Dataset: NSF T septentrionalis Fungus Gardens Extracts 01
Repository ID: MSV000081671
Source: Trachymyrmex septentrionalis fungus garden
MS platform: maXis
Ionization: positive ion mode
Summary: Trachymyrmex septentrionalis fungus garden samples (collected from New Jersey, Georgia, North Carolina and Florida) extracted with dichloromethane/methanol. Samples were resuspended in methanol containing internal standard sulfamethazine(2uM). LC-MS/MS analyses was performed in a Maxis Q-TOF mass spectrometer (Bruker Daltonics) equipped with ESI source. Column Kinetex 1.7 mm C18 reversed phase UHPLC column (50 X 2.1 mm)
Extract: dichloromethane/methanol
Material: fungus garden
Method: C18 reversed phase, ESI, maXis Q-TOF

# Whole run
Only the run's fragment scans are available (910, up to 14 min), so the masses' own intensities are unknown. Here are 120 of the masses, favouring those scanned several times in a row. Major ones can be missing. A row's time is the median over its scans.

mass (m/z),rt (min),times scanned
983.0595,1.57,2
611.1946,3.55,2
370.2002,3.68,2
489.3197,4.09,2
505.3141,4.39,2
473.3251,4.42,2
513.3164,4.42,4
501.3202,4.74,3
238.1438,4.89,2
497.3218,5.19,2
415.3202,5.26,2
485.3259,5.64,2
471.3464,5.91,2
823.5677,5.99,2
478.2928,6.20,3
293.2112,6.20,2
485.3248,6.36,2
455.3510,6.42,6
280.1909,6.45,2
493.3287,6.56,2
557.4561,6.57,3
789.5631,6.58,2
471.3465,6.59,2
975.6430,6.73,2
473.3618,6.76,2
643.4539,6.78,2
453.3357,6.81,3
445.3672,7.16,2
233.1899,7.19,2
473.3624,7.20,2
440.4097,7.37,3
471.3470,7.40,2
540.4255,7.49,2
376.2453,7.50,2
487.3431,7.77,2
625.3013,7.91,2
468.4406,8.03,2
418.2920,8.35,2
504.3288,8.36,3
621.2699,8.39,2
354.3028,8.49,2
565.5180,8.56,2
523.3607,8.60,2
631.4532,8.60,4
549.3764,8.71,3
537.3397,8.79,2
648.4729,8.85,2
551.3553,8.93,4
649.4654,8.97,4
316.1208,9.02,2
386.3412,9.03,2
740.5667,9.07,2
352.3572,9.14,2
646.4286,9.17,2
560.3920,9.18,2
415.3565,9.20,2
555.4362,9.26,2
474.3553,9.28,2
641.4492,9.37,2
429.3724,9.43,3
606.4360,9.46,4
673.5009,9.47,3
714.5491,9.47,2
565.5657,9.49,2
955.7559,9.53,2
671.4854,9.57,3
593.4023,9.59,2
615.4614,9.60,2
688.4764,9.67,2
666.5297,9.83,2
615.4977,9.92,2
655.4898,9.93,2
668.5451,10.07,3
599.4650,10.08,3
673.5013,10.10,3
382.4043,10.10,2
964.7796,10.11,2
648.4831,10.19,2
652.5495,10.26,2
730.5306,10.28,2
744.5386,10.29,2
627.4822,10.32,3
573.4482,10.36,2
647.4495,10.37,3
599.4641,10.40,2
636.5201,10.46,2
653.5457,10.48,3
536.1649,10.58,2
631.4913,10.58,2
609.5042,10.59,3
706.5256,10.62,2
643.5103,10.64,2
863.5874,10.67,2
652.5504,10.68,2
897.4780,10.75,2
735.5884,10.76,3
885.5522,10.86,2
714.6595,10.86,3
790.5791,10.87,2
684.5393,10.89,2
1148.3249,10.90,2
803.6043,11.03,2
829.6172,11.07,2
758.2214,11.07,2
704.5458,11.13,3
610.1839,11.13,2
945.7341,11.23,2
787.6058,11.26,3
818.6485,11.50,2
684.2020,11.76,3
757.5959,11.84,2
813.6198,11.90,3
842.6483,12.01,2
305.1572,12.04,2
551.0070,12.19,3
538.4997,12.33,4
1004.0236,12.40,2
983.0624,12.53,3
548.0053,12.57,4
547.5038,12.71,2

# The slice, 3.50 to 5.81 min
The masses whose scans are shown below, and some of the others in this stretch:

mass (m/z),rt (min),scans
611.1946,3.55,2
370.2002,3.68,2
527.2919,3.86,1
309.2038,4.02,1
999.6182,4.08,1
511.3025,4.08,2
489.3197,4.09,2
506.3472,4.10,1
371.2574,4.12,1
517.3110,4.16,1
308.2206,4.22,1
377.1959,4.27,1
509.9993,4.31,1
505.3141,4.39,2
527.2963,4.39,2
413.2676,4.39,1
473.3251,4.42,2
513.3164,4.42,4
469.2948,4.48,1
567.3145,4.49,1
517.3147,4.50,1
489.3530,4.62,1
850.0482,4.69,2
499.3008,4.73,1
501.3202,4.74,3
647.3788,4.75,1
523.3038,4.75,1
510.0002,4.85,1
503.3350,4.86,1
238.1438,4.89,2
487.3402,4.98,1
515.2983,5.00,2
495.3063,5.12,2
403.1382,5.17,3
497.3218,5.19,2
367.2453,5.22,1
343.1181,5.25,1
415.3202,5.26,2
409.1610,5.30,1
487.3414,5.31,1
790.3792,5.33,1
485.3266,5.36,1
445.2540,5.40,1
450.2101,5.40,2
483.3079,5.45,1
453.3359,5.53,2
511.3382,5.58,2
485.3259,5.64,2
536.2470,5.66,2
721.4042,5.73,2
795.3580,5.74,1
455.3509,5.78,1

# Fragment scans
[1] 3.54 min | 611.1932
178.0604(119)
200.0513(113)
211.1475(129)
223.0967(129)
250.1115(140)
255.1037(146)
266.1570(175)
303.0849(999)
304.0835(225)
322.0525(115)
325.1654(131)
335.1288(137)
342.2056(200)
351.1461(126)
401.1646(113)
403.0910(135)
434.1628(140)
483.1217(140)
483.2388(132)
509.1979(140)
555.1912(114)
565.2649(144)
Best ion formula, uncertain: C28H35O15+. This scan alone may not settle the call.

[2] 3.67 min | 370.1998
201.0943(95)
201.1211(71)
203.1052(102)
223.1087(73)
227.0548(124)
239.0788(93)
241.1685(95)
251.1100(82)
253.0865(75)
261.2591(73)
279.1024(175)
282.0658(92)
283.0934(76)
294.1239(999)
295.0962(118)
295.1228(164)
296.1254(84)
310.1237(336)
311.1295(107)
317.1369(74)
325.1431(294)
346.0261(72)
Composition C22H28NO4+; not identified further. (p = 0.94).
Assigned peaks: 253.0865 C16H13O3+ loss of C6H15NO; 294.1239 C19H18O3+•; 325.1431 C20H21O4+ loss of C2H7N

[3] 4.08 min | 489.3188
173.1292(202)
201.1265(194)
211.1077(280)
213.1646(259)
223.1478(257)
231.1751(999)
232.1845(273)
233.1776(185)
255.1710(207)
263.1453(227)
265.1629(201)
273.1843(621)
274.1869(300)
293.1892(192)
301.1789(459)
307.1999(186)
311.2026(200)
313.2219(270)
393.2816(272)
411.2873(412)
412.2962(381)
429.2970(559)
Best ion formula, uncertain: C29H45O6+. This scan alone may not settle the call.

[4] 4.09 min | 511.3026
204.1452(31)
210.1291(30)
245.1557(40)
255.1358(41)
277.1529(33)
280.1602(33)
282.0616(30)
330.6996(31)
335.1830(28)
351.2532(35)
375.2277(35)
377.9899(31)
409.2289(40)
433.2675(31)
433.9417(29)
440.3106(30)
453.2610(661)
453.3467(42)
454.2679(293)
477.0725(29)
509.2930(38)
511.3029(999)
Best ion formula, uncertain: C29H44NaO6+. (p = 0.66).
Assigned peaks: 255.1358 C15H20NaO2+; 335.1830 C17H28NaO5+ loss of C12H16O; 351.2532 C21H35O4+ loss of C8H9NaO2; 375.2277 C24H32NaO2+ loss of C5H12O4; 454.2679 C26H39NaO5+•; 511.3029 C29H44NaO6+ (precursor)

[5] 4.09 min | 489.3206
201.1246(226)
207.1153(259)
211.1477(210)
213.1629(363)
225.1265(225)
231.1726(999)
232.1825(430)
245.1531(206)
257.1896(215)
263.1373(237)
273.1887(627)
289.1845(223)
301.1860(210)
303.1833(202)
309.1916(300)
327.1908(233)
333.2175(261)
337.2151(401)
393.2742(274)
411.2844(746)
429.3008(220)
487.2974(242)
Best ion formula, uncertain: C29H45O6+. This scan alone may not settle the call. Much of the strong signal is not assigned to this ion.

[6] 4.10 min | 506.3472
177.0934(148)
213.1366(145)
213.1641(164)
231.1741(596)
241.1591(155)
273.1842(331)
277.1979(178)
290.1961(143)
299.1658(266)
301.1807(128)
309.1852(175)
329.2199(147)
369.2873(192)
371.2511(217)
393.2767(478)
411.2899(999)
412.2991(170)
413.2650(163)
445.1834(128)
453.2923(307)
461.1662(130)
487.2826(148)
Best ion formula, uncertain: C29H48NO6+.

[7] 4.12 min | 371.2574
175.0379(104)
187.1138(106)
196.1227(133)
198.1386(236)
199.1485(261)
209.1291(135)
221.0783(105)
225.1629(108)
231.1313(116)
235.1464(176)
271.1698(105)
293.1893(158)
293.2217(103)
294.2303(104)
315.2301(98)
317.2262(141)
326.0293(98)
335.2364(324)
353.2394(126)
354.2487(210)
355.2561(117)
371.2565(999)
Composition C24H35O3+; not identified further.

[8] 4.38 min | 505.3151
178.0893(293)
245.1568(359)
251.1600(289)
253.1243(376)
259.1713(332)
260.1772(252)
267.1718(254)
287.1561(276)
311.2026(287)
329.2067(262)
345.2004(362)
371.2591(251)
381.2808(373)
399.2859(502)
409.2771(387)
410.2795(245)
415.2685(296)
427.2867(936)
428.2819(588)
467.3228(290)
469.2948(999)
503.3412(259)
Composition C29H45O7+; not identified further. This scan alone may not settle the call.

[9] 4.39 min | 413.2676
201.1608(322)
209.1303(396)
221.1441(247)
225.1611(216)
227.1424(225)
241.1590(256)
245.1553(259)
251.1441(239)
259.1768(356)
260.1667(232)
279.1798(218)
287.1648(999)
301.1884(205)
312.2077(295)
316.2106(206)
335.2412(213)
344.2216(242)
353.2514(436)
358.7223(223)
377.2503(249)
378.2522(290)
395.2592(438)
Best ion formula, uncertain: C26H37O4+. Much of the strong signal is not assigned to this ion.

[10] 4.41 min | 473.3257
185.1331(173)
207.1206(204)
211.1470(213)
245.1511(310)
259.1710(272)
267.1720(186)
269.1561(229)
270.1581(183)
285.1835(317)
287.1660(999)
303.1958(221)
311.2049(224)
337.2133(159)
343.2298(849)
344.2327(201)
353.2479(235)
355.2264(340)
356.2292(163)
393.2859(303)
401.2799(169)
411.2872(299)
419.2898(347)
Composition C29H45O5+; not identified further. This scan alone may not settle the call.

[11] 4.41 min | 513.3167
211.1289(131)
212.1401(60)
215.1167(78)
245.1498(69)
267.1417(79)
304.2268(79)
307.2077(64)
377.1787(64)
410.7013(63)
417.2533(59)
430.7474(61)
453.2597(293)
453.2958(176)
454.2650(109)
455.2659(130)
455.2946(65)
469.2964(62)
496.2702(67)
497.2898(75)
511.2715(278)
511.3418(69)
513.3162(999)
Losses from the precursor: C2H4O2 to 453.2958.

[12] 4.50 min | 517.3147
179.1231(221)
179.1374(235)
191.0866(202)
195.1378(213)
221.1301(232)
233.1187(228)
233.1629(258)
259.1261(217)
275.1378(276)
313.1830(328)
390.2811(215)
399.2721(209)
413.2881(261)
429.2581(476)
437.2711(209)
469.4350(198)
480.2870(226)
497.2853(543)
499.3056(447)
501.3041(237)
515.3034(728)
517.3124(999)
Composition C30H45O7+; not identified further. This scan alone may not settle the call.

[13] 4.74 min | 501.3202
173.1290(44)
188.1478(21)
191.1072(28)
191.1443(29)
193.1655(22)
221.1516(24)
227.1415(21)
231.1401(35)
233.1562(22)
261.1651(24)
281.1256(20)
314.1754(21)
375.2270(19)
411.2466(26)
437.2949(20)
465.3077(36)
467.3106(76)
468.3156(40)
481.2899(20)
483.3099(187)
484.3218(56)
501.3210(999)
Composition C30H45O6+; not identified further. This scan alone may not settle the call.

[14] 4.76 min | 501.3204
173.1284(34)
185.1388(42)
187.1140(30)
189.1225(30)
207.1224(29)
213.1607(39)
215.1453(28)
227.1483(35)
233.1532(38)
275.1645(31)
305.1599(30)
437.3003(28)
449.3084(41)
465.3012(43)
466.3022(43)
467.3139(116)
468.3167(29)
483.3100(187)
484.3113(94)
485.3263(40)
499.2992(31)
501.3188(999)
Composition C30H45O6+; not identified further.

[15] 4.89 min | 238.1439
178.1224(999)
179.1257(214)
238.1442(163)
Likely formula C13H19NO3 ([M+H]+, ion C13H20NO3+). (p = 0.72).
Assigned peaks: 178.1224 C11H16NO+ loss of C2H4O2; 238.1442 C13H20NO3+ (precursor)

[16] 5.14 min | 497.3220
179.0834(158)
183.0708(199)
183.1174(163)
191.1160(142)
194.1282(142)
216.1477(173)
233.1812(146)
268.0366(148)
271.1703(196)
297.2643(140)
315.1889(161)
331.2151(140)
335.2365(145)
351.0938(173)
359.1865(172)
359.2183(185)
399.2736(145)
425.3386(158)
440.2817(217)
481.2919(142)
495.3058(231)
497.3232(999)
Best ion formula, uncertain: C29H46NaO5+. Another ion of the same compound would help confirm this.

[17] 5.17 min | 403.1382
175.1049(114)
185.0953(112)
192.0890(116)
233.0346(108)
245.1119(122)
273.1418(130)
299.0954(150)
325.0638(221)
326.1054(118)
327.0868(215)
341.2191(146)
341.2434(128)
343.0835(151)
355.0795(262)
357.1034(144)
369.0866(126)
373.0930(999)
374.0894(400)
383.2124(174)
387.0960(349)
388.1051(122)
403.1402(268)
Tentatively Hexamethylquercetagetin, COc1ccc(-c2oc3cc(OC)c(OC)c(OC)c3c(=O)c2OC)cc1OC or a related isomer (C21H22O8, [M+H]+). Much of the strong signal is not assigned to this ion.

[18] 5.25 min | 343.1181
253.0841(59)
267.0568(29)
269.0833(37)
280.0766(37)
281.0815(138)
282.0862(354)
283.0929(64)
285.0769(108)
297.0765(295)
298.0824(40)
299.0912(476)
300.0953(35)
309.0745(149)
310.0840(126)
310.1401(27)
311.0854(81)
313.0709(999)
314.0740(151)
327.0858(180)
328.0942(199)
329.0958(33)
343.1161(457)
Scutellarein tetramethyl ether, COc1ccc(-c2cc(=O)c3c(OC)c(OC)c(OC)cc3o2)cc1 or a close isomer (C19H18O6, [M+H]+). (p = 0.98). Likely class: Flavonoids.
Assigned peaks: 281.0815 C17H13O4+ loss of C2H6O2; 297.0765 C17H13O5+ loss of C2H6O; 299.0912 C17H15O5+ loss of C2H4O; 309.0745 C18H13O5+; 310.0840 C18H14O5+•; 313.0709 C17H13O6+ loss of C2H6; 327.0858 C18H15O6+ loss of CH4; 328.0942 C18H16O6+•; 343.1161 C19H19O6+ (precursor)
Candidates for C19H18O6 [M+H]+, with the chance of each: 0.40 Scutellarein tetramethyl ether, COc1ccc(-c2cc(=O)c3c(OC)c(OC)c(OC)cc3o2)cc1; 0.03 2-(4-hydroxy-3-methylphenyl)-5,6,7-trimethoxychromen-4-one, COc1cc2oc(-c3ccc(O)c(C)c3)cc(=O)c2c(OC)c1OC; 0.57 other

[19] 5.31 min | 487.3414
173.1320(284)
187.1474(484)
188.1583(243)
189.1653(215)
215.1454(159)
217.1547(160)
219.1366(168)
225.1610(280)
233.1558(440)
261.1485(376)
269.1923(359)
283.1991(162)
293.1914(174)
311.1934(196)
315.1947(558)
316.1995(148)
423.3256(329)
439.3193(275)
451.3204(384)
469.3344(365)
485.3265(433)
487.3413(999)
Composition C30H47O5+; not identified further.

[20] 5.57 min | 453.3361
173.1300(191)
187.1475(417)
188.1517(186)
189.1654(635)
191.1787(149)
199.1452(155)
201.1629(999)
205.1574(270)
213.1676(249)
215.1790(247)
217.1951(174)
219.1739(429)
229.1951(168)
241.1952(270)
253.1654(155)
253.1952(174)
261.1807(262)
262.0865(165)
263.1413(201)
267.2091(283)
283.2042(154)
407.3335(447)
Composition C30H45O3+; not identified further.

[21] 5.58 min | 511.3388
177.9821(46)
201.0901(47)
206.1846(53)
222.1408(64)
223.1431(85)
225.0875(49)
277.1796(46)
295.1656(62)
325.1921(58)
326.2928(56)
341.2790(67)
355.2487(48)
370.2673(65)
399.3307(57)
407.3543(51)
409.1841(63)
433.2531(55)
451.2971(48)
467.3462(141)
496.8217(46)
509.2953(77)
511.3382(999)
Best ion formula, uncertain: C30H48NaO5+. This scan alone may not settle the call.

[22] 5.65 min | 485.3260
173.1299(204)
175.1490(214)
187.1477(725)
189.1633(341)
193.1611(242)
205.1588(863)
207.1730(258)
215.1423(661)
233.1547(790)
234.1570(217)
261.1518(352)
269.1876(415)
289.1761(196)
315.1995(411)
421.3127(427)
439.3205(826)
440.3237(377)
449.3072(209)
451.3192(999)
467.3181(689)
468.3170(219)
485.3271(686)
Composition C30H45O5+; not identified further. This scan alone may not settle the call.

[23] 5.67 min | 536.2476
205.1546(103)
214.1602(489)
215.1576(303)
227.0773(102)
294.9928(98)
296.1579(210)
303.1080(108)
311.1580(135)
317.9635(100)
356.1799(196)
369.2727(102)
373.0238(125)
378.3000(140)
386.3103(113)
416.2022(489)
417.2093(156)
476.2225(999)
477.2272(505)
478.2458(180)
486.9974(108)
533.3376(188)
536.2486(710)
Best ion formula, uncertain: C25H39NNaO10+. This scan alone may not settle the call.

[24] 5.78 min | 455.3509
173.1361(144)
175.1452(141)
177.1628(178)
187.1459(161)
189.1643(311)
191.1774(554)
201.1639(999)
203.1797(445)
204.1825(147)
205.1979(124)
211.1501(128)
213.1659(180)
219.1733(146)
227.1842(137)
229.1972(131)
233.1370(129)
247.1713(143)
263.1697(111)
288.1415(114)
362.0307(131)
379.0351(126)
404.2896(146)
Composition C30H47O3+; not identified further.

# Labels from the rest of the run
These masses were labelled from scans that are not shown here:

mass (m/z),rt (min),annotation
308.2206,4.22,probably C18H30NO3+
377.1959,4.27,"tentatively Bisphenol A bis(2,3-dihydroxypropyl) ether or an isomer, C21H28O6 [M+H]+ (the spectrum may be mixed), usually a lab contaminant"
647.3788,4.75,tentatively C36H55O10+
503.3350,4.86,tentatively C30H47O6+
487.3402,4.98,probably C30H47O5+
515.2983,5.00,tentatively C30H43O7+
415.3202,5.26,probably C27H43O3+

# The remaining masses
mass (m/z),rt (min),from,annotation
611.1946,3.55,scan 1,tentatively C28H35O15+
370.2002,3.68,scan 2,C22H28NO4+
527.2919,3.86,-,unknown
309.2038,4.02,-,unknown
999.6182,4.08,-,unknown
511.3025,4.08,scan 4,tentatively C29H44NaO6+
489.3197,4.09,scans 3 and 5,tentatively C29H45O6+
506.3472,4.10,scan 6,tentatively C29H48NO6+
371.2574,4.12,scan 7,probably C24H35O3+
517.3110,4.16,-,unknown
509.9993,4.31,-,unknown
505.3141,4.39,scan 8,probably C29H45O7+
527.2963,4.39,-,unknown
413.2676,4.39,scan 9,tentatively C26H37O4+ (the spectrum may be mixed)
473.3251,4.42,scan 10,probably C29H45O5+
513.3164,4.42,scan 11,unknown
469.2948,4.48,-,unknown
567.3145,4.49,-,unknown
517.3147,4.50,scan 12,probably C30H45O7+
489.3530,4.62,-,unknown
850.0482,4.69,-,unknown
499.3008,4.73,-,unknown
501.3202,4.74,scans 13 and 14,probably C30H45O6+
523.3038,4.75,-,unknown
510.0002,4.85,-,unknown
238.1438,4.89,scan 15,probably C13H19NO3 [M+H]+
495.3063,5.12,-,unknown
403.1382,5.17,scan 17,"tentatively Hexamethylquercetagetin or an isomer, C21H22O8 [M+H]+ (the spectrum may be mixed)"
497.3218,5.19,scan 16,tentatively C29H46NaO5+
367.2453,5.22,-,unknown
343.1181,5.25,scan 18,"Scutellarein tetramethyl ether or an isomer, C19H18O6 [M+H]+"
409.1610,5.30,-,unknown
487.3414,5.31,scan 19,probably C30H47O5+
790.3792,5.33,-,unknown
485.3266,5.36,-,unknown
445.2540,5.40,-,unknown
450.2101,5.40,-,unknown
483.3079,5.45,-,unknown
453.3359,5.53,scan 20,probably C30H45O3+
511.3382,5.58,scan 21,tentatively C30H48NaO5+
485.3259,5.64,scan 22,probably C30H45O5+
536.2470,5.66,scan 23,tentatively C25H39NNaO10+
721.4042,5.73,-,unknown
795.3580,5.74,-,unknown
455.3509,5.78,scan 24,probably C30H47O3+